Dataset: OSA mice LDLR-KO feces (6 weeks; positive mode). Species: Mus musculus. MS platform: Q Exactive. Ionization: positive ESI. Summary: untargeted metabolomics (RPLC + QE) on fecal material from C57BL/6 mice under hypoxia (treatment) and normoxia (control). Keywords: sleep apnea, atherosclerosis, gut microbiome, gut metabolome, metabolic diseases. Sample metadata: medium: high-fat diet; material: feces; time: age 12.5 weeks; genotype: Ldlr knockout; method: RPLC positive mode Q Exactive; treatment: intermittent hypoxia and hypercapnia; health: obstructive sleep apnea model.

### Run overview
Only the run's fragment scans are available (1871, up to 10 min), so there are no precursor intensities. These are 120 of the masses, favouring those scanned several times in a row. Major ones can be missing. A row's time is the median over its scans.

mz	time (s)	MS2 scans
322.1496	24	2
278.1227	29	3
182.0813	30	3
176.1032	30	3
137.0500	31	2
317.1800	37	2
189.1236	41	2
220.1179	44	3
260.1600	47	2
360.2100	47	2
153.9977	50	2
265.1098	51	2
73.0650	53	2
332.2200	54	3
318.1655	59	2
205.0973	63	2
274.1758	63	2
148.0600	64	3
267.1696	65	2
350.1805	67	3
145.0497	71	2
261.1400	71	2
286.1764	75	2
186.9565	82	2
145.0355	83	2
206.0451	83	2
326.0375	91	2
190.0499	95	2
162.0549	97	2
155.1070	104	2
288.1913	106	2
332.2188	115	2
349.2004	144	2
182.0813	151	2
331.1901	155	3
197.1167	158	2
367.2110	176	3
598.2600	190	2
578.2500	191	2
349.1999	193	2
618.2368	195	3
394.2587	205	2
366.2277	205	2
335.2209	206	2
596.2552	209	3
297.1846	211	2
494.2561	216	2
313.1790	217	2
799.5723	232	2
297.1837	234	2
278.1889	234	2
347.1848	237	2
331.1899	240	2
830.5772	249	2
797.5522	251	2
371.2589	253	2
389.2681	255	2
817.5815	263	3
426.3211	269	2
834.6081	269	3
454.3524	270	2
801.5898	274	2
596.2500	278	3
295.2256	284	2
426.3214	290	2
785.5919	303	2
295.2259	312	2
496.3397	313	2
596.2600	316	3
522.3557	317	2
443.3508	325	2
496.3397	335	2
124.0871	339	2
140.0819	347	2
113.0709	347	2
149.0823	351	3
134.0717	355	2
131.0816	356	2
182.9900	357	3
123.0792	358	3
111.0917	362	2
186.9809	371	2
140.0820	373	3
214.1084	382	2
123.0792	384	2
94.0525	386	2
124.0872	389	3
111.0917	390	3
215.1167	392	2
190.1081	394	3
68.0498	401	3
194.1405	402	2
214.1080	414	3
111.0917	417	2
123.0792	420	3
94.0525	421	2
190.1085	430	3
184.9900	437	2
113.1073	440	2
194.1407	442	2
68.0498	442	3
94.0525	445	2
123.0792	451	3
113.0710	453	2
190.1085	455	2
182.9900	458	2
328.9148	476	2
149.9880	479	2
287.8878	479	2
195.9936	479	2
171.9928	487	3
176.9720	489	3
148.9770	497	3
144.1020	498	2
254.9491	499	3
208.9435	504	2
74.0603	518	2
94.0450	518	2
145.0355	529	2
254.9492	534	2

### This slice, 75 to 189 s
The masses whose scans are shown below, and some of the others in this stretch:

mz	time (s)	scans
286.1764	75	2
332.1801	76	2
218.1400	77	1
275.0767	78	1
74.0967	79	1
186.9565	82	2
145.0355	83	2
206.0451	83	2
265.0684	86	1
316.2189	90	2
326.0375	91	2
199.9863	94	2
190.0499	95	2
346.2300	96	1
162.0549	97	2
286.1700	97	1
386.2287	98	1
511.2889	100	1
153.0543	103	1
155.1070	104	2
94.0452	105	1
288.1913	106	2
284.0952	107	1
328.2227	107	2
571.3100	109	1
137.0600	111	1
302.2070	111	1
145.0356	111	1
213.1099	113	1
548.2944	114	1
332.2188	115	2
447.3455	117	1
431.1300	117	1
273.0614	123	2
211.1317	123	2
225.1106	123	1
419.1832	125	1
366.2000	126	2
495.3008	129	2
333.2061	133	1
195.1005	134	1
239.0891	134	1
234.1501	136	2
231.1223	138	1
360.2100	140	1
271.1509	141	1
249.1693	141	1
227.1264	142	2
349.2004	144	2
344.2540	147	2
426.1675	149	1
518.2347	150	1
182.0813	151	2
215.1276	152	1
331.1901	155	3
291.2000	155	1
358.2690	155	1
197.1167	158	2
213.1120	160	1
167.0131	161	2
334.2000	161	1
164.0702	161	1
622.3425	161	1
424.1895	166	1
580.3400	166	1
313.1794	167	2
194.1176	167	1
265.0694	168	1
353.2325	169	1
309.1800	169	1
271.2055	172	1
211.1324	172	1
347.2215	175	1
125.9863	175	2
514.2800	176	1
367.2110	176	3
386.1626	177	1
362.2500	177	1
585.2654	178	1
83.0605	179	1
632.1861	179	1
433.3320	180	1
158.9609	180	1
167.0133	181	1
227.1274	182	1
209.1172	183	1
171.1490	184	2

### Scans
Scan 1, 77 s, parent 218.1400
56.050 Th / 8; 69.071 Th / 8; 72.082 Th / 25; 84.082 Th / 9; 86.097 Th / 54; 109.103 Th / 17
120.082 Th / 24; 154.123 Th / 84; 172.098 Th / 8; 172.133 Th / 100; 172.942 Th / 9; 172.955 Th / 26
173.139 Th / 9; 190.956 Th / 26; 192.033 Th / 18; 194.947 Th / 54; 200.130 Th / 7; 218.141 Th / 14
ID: Composition C10H20NO4+; not identified further. A better scan would help confirm this. Confidence 0.91.
Assigned peaks: 218.141 = C10H20NO4+ (precursor) | 172.133 = C9H18NO2+ (CH2O2 lost) | 154.123 = C9H16NO+ (CH2O2 + H2O lost) | 86.097 = C5H12N+ | 84.082 = C5H10N+ | 72.082 = C4H10N+ | 69.071 = C5H9+ | 56.050 = C3H6N+

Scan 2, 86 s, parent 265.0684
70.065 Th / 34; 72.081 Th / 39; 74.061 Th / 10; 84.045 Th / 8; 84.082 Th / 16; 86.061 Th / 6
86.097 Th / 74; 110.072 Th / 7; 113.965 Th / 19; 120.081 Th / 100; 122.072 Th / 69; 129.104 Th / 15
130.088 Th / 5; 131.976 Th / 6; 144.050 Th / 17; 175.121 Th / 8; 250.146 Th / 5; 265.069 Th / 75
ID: Fragments with one fitting formula: 86.097 C5H12N+, 86.061 C4H8NO+, 74.061 C3H8NO+, 72.081 C4H10N+, 70.065 C4H8N+. Often a marker: 86.097 (leucine or isoleucine immonium), 70.065 (proline immonium); isomers are possible. Formula: undetermined. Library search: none.

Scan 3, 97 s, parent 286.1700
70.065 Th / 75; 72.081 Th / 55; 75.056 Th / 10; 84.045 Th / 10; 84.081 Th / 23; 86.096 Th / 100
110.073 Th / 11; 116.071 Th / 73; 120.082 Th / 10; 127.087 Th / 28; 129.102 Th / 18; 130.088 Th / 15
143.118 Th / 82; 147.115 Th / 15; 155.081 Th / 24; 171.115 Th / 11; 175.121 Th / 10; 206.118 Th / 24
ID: Fragments with one fitting formula: 86.096 C5H12N+, 84.081 C5H10N+, 84.045 C4H6NO+, 75.056 C2H7N2O+, 72.081 C4H10N+, 70.065 C4H8N+. Often a marker: 86.096 (leucine or isoleucine immonium), 84.081 (lysine or pipecolate immonium), 70.065 (proline immonium); isomers are possible. Formula: undetermined. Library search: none.

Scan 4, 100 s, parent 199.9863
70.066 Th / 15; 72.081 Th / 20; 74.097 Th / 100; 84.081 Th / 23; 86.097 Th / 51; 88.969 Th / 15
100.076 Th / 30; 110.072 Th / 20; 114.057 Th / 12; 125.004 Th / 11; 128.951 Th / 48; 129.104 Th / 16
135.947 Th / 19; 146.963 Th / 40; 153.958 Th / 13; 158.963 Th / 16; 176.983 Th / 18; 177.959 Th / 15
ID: Likely inorganic or metal-containing ion. A better scan would help confirm this. Confidence 0.71.

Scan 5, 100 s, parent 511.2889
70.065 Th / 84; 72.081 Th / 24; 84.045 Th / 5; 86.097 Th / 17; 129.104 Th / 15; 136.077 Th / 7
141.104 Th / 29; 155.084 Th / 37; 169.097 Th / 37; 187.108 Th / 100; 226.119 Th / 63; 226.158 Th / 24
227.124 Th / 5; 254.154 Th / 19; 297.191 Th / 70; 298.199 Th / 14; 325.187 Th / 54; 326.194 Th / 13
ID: Fragments with one fitting formula: 86.097 C5H12N+, 84.045 C4H6NO+, 72.081 C4H10N+, 70.065 C4H8N+. Often a marker: 86.097 (leucine or isoleucine immonium), 70.065 (proline immonium); isomers are possible. Formula: undetermined. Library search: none.

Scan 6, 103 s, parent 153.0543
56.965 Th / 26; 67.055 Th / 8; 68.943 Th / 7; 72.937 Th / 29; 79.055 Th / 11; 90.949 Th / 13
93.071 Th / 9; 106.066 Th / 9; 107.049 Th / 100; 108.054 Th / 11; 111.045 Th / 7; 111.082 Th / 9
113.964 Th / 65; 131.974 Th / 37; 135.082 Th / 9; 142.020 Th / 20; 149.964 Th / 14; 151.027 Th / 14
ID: Likely formula C8H8O3 ([M+H]+, ion C8H9O3+). Some main peaks are unassigned, so the spectrum may be mixed.

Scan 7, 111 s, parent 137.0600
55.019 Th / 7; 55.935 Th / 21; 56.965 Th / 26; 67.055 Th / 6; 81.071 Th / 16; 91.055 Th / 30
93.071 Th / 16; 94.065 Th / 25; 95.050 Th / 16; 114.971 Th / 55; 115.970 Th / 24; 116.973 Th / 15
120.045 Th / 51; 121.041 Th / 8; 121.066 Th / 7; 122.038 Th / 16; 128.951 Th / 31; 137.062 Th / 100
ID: Losses from the precursor: C2H2O to 95.050, CO2 to 93.071, CH2O2 to 91.055. Fragments with one fitting formula: 121.066 C8H9O+, 95.050 C6H7O+, 91.055 C7H7+, 81.071 C6H9+, 67.055 C5H7+, 55.019 C3H3O+. Often a marker: 91.055 (benzyl or tropylium); isomers are possible. Formula: undetermined. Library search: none.

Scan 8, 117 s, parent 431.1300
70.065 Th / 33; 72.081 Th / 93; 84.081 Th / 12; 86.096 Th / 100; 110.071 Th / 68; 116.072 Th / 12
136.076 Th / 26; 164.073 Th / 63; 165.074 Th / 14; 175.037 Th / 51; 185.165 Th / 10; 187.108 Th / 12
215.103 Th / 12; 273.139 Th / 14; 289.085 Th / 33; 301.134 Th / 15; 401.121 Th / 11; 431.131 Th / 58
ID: Losses from the precursor: CH2O to 401.121. Fragments with one fitting formula: 86.096 C5H12N+, 84.081 C5H10N+, 72.081 C4H10N+, 70.065 C4H8N+. Often a marker: 86.096 (leucine or isoleucine immonium), 70.065 (proline immonium); isomers are possible. Formula: undetermined. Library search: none.

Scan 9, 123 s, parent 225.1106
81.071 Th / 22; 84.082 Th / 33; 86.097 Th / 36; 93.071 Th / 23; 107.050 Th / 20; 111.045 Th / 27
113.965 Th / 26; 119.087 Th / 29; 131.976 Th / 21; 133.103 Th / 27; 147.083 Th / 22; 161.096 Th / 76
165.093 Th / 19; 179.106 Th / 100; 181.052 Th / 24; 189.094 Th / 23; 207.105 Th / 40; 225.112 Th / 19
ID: Losses from the precursor: CH2O2 to 179.106, CH2O2 + H2O to 161.096. Fragments with one fitting formula: 86.097 C5H12N+, 84.082 C5H10N+, 81.071 C6H9+. Often a marker: 86.097 (leucine or isoleucine immonium), 84.082 (lysine or pipecolate immonium); isomers are possible. Formula: undetermined. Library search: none.

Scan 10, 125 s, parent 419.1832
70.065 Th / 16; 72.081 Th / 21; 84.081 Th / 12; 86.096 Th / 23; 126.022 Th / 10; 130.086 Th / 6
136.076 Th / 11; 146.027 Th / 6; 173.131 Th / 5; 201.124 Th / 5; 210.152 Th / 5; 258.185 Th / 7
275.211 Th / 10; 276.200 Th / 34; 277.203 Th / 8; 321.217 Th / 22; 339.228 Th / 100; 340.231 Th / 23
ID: Losses from the precursor: SO3 to 339.228. Fragments with one fitting formula: 86.096 C5H12N+, 84.081 C5H10N+, 72.081 C4H10N+, 70.065 C4H8N+. Often a marker: 86.096 (leucine or isoleucine immonium), 70.065 (proline immonium); isomers are possible. Formula: undetermined. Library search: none.

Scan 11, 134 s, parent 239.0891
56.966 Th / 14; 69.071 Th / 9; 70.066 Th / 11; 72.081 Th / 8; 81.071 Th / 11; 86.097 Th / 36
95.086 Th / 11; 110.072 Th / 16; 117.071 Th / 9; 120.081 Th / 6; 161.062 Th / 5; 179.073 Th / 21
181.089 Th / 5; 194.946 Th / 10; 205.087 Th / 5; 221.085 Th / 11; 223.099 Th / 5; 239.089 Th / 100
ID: Fragments with one fitting formula: 120.081 C8H10N+, 95.086 C7H11+, 86.097 C5H12N+, 81.071 C6H9+, 72.081 C4H10N+, 70.066 C4H8N+, 69.071 C5H9+. Often a marker: 120.081 (phenylalanine immonium), 86.097 (leucine or isoleucine immonium), 70.066 (proline immonium); isomers are possible. Formula: undetermined. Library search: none.

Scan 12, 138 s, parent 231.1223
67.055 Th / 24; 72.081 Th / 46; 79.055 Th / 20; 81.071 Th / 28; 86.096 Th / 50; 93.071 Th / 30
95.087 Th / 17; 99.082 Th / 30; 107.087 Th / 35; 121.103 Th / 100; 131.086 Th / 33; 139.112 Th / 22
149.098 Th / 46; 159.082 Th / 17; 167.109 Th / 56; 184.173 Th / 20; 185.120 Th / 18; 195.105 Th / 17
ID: Fragments with one fitting formula: 99.082 C6H11O+, 95.087 C7H11+, 93.071 C7H9+, 86.096 C5H12N+, 81.071 C6H9+, 79.055 C6H7+, 72.081 C4H10N+, 67.055 C5H7+. Often a marker: 86.096 (leucine or isoleucine immonium); isomers are possible. Formula: undetermined. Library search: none.

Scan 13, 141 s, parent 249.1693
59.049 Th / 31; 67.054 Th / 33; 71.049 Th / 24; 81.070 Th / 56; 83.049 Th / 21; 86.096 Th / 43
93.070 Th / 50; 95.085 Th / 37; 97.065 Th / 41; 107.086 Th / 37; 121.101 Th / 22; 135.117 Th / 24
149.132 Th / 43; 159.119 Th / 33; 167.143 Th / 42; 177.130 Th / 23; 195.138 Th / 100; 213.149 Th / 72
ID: Losses from the precursor: 2 H2O to 213.149, 3 H2O to 195.138. Fragments with one fitting formula: 86.096 C5H12N+, 67.054 C5H7+, 59.049 C3H7O+. Often a marker: 86.096 (leucine or isoleucine immonium); isomers are possible. Formula: undetermined. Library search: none.

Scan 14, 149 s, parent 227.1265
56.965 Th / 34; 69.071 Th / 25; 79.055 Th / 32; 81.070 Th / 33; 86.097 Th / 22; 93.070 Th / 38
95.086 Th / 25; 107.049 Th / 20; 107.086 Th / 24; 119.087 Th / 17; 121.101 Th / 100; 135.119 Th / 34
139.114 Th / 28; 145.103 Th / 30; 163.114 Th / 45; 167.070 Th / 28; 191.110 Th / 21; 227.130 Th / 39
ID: Losses from the precursor: C5H8O4 to 95.086, C6H10O4 to 81.070. Fragments with one fitting formula: 121.101 C9H13+, 107.086 C8H11+, 95.086 C7H11+, 93.070 C7H9+, 86.097 C5H12N+, 81.070 C6H9+, 69.071 C5H9+. Often a marker: 86.097 (leucine or isoleucine immonium); isomers are possible. Formula: undetermined. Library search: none.

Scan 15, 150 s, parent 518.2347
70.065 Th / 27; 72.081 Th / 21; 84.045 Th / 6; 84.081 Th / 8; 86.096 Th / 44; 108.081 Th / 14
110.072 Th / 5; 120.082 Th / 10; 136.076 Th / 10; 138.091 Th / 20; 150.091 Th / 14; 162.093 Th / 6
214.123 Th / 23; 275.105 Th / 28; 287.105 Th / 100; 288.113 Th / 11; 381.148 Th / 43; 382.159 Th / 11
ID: Fragments with one fitting formula: 108.081 C7H10N+, 86.096 C5H12N+, 84.081 C5H10N+, 84.045 C4H6NO+, 72.081 C4H10N+, 70.065 C4H8N+. Often a marker: 86.096 (leucine or isoleucine immonium), 70.065 (proline immonium); isomers are possible. Formula: undetermined. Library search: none.

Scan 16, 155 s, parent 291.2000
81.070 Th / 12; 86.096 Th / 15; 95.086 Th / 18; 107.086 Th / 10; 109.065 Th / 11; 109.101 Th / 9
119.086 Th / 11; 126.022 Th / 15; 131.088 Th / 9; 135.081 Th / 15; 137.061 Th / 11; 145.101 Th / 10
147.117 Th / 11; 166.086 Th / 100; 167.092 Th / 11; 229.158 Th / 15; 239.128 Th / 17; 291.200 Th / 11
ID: Fragments with one fitting formula: 86.096 C5H12N+, 81.070 C6H9+. Often a marker: 86.096 (leucine or isoleucine immonium); isomers are possible. Formula: undetermined. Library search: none.

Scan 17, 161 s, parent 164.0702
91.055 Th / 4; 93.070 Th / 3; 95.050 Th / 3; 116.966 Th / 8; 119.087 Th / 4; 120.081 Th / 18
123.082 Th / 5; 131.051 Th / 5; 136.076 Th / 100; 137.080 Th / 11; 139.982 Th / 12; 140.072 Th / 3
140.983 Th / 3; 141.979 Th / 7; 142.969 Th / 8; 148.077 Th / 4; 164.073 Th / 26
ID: Tentatively Tyrosine, NC(Cc1ccc(O)cc1)C(=O)O or a related isomer (C9H11NO3, [M+H-H2O]+). Confidence 0.57.
Candidates for C9H11NO3 [M+H-H2O]+, with the chance of each: Tyrosine, NC(Cc1ccc(O)cc1)C(=O)O 0.07 | 3-Hydroxyphenylalanine, NC(Cc1cccc(O)c1)C(=O)O 0.03 | none of these 0.90
Assigned peaks: 136.076 = C8H10NO+ (CO lost) | 120.081 = C8H10N+ (CO2 lost) | 91.055 = C7H7+ (C2H3NO2 lost)

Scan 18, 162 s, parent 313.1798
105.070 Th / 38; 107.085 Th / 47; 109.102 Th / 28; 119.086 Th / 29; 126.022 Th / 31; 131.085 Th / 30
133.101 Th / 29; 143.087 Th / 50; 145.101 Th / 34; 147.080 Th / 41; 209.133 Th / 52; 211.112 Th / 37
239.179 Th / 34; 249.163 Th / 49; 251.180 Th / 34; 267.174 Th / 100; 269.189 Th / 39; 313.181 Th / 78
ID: Losses from the precursor: CO2 to 269.189, CH2O2 to 267.174, CH2O2 + H2O to 249.163, C2H2O3 to 239.179. Fragments with one fitting formula: 145.101 C11H13+, 133.101 C10H13+, 131.085 C10H11+, 119.086 C9H11+, 107.085 C8H11+, 105.070 C8H9+. Formula: undetermined. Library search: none.

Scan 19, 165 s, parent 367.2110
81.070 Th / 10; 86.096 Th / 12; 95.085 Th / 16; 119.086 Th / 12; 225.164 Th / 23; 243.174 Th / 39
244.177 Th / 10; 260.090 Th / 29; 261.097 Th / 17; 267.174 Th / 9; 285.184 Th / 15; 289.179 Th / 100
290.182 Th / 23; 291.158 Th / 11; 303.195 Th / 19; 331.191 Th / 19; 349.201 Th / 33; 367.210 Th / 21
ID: Losses from the precursor: H2O to 349.201, 2 H2O to 331.191, CH2O2 + H2O to 303.195. Fragments with one fitting formula: 119.086 C9H11+, 95.085 C7H11+, 86.096 C5H12N+, 81.070 C6H9+. Formula: undetermined. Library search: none.

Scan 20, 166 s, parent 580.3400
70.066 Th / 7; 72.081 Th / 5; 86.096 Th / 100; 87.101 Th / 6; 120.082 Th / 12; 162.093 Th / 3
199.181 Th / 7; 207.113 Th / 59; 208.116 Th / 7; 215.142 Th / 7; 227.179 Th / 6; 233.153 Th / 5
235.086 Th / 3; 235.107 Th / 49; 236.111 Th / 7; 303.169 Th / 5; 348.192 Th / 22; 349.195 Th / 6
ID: Fragments with one fitting formula: 86.096 C5H12N+, 70.066 C4H8N+. Often a marker: 86.096 (leucine or isoleucine immonium); isomers are possible. Formula: undetermined. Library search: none.

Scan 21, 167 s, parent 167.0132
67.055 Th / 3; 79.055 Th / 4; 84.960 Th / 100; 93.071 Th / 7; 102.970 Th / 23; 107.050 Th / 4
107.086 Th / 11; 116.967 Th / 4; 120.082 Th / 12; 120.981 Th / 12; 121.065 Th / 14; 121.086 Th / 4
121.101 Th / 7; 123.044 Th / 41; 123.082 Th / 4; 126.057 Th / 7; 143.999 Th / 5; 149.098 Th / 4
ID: Likely inorganic or metal-containing ion. A better scan would help confirm this. Confidence 0.76.

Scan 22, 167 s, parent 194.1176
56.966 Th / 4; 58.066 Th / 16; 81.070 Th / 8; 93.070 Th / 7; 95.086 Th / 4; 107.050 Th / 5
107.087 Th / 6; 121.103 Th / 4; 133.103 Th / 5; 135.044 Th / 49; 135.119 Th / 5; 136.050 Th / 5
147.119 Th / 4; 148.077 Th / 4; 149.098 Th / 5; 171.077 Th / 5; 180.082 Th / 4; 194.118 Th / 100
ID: Likely formula C11H15NO2 ([M+H]+, ion C11H16NO2+). A better scan would help confirm this. Confidence 0.73.
Assigned peaks: 194.118 = C11H16NO2+ (precursor) | 135.044 = C8H7O2+ (C3H9N lost) | 95.086 = C7H11+ (C4H5NO2 lost) | 93.070 = C7H9+ | 81.070 = C6H9+ | 58.066 = C3H8N+

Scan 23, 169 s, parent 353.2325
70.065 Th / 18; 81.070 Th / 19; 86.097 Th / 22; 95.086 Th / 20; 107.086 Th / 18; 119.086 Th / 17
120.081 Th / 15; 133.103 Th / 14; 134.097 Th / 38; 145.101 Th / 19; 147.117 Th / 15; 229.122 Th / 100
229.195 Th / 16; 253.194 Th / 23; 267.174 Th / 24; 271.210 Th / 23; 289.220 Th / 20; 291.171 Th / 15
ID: Fragments with one fitting formula: 147.117 C11H15+, 145.101 C11H13+, 134.097 C9H12N+, 120.081 C8H10N+, 119.086 C9H11+, 107.086 C8H11+, 95.086 C7H11+, 86.097 C5H12N+, 81.070 C6H9+, 70.065 C4H8N+. Often a marker: 86.097 (leucine or isoleucine immonium), 70.065 (proline immonium); isomers are possible. Candidate ion formulas, none certain: C21H29N4O+, score 0.09. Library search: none.

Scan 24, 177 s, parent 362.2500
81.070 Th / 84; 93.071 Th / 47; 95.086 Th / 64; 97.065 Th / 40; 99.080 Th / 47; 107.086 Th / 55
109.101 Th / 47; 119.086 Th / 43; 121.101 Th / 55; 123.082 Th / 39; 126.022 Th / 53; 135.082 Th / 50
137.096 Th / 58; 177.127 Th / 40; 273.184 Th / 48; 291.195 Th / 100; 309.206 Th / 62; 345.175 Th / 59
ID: Fragments with one fitting formula: 121.101 C9H13+, 119.086 C9H11+, 109.101 C8H13+, 107.086 C8H11+, 95.086 C7H11+, 93.071 C7H9+, 81.070 C6H9+. Formula: undetermined. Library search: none.

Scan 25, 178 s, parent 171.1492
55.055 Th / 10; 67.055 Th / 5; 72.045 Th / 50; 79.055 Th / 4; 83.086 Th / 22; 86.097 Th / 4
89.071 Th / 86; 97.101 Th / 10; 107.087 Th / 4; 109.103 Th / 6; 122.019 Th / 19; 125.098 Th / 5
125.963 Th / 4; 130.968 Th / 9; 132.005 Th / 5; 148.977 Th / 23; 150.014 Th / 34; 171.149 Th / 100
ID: [M+H]+ of C9H18N2O; best candidate, uncertain: 3-Cyclohexyl-1,1-dimethylurea, CN(C)C(=O)NC1CCCCC1. Confidence 0.62.
Candidates for C9H18N2O [M+H]+, with the chance of each: 3-Cyclohexyl-1,1-dimethylurea, CN(C)C(=O)NC1CCCCC1 0.62 | none of these 0.38
Assigned peaks: 171.149 = C9H19N2O+ (precursor) | 107.087 = C8H11+ | 97.101 = C7H13+ (C2H6N2O lost) | 89.071 = C3H9N2O+ (C6H10 lost) | 86.097 = C5H12N+ (C4H7NO lost) | 83.086 = C6H11+ (C3H8N2O lost) | 79.055 = C6H7+ | 72.045 = C3H6NO+ (C6H13N lost) | 67.055 = C5H7+ | 55.055 = C4H7+

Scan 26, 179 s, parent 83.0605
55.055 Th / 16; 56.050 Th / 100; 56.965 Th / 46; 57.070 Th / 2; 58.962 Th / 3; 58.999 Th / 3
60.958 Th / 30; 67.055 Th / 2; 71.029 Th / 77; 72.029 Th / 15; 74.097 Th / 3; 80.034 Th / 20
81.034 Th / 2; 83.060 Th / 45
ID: Composition C4H7N2+; not identified further. A better scan would help confirm this. Some main peaks are unassigned, so the spectrum may be mixed.

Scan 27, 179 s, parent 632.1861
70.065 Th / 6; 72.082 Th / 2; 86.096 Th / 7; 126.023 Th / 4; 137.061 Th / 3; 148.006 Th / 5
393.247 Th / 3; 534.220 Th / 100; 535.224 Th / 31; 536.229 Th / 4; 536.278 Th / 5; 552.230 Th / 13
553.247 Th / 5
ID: Losses from the precursor: SO3 to 552.230. Fragments with one fitting formula: 86.096 C5H12N+, 70.065 C4H8N+. Formula: undetermined. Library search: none.

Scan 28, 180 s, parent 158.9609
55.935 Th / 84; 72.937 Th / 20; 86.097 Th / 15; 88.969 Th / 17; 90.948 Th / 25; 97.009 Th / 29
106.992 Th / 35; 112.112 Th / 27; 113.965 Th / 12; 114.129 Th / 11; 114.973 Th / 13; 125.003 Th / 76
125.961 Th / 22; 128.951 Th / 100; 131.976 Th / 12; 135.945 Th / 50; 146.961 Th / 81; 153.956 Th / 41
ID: Likely inorganic or metal-containing ion. Confidence 0.80.

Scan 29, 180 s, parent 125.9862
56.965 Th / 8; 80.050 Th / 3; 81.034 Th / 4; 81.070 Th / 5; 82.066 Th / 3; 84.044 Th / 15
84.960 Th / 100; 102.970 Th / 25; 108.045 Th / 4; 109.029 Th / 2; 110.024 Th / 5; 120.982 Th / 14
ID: Likely calcium adduct ion: CaC3H4NO2+. Confidence 0.65.

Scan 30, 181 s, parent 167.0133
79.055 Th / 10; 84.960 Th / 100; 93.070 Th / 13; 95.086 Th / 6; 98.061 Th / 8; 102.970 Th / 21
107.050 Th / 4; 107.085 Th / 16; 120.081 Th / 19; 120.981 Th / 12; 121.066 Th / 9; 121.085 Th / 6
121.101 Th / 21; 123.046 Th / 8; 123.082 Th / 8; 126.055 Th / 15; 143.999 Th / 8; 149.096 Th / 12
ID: Likely calcium adduct ion: CaC5H7N2O2+. A better scan would help confirm this. Confidence 0.79.

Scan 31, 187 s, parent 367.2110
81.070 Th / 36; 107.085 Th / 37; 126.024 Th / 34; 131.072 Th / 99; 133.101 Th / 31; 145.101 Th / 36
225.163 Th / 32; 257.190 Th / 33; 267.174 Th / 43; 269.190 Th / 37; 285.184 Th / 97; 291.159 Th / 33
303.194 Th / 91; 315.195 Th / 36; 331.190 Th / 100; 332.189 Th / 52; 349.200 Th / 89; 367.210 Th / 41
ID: Best ion formula, uncertain: C20H31O6+. Confidence 0.55.
Assigned peaks: 367.210 = C20H31O6+ (precursor) | 349.200 = C20H29O5+ (H2O lost) | 331.190 = C20H27O4+ (2 H2O lost) | 303.194 = C19H27O3+ (CH2O2 + H2O lost) | 291.159 = C17H23O4+ (C3H8O2 lost) | 285.184 = C19H25O2+ | 269.190 = C19H25O+ | 267.174 = C19H23O+ | 257.190 = C18H25O+ | 225.163 = C17H21+ | 145.101 = C11H13+ | 133.101 = C10H13+ | 107.085 = C8H11+ | 81.070 = C6H9+

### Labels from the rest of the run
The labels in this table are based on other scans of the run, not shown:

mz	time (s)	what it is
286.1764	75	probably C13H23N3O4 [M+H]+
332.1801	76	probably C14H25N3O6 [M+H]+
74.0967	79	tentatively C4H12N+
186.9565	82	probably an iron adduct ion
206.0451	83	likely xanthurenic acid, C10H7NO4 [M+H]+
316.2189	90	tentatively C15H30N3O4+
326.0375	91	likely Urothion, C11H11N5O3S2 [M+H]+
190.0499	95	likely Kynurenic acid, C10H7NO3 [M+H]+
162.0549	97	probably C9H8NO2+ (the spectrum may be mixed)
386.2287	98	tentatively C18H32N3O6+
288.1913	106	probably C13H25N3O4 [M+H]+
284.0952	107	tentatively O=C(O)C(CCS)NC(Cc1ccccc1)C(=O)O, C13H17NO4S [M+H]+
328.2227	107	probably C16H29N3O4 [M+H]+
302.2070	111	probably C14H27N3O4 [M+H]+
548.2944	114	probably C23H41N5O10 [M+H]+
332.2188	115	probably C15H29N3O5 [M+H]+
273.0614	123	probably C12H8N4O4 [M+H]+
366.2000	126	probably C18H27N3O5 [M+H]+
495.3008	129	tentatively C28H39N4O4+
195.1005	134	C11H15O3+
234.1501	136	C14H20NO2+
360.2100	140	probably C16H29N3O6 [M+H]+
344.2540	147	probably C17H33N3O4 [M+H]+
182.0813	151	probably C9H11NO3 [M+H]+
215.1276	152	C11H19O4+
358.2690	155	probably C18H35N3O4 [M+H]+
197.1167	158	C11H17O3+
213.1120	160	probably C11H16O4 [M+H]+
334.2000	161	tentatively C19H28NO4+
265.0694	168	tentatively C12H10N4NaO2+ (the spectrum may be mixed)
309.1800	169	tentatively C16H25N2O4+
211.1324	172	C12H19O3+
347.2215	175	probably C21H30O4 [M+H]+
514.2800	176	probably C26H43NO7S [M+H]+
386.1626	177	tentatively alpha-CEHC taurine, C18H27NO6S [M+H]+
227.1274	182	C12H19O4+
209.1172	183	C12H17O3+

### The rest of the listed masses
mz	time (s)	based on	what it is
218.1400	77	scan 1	probably C10H20NO4+
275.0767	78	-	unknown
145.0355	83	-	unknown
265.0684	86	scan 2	unknown
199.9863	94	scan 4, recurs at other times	probably an inorganic or metal-containing ion (perhaps background, or a peak's tail)
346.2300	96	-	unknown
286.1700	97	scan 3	unknown
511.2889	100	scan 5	unknown
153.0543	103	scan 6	probably C8H8O3 [M+H]+ (the spectrum may be mixed)
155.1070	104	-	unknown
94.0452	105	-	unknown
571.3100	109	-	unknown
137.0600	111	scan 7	unknown
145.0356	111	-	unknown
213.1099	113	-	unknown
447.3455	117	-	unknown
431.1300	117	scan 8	unknown
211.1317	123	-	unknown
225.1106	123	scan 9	unknown
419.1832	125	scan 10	unknown
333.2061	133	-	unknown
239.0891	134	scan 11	unknown
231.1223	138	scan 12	unknown
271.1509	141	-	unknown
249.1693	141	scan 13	unknown
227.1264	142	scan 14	unknown
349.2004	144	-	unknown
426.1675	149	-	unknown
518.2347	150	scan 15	unknown
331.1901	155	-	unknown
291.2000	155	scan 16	unknown
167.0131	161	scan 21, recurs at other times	probably an inorganic or metal-containing ion (perhaps background, or a peak's tail)
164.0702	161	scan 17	tentatively Tyrosine or an isomer, C9H11NO3 [M+H-H2O]+
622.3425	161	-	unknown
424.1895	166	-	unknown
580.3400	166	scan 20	unknown
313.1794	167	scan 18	unknown
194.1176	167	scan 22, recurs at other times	probably C11H15NO2 [M+H]+ (perhaps background, or a peak's tail)
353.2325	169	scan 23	unknown
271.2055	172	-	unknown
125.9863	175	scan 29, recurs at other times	probably a calcium adduct ion (perhaps background, or a peak's tail)
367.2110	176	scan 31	tentatively C20H31O6+
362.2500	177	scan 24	unknown
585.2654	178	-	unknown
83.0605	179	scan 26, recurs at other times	probably C4H7N2+ (the spectrum may be mixed) (perhaps background, or a peak's tail)
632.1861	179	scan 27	unknown
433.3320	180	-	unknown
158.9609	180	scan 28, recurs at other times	probably an inorganic or metal-containing ion (perhaps background, or a peak's tail)
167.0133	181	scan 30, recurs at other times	probably a calcium adduct ion (perhaps background, or a peak's tail)
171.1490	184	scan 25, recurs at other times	tentatively 3-Cyclohexyl-1,1-dimethylurea, C9H18N2O [M+H]+ (perhaps background, or a peak's tail)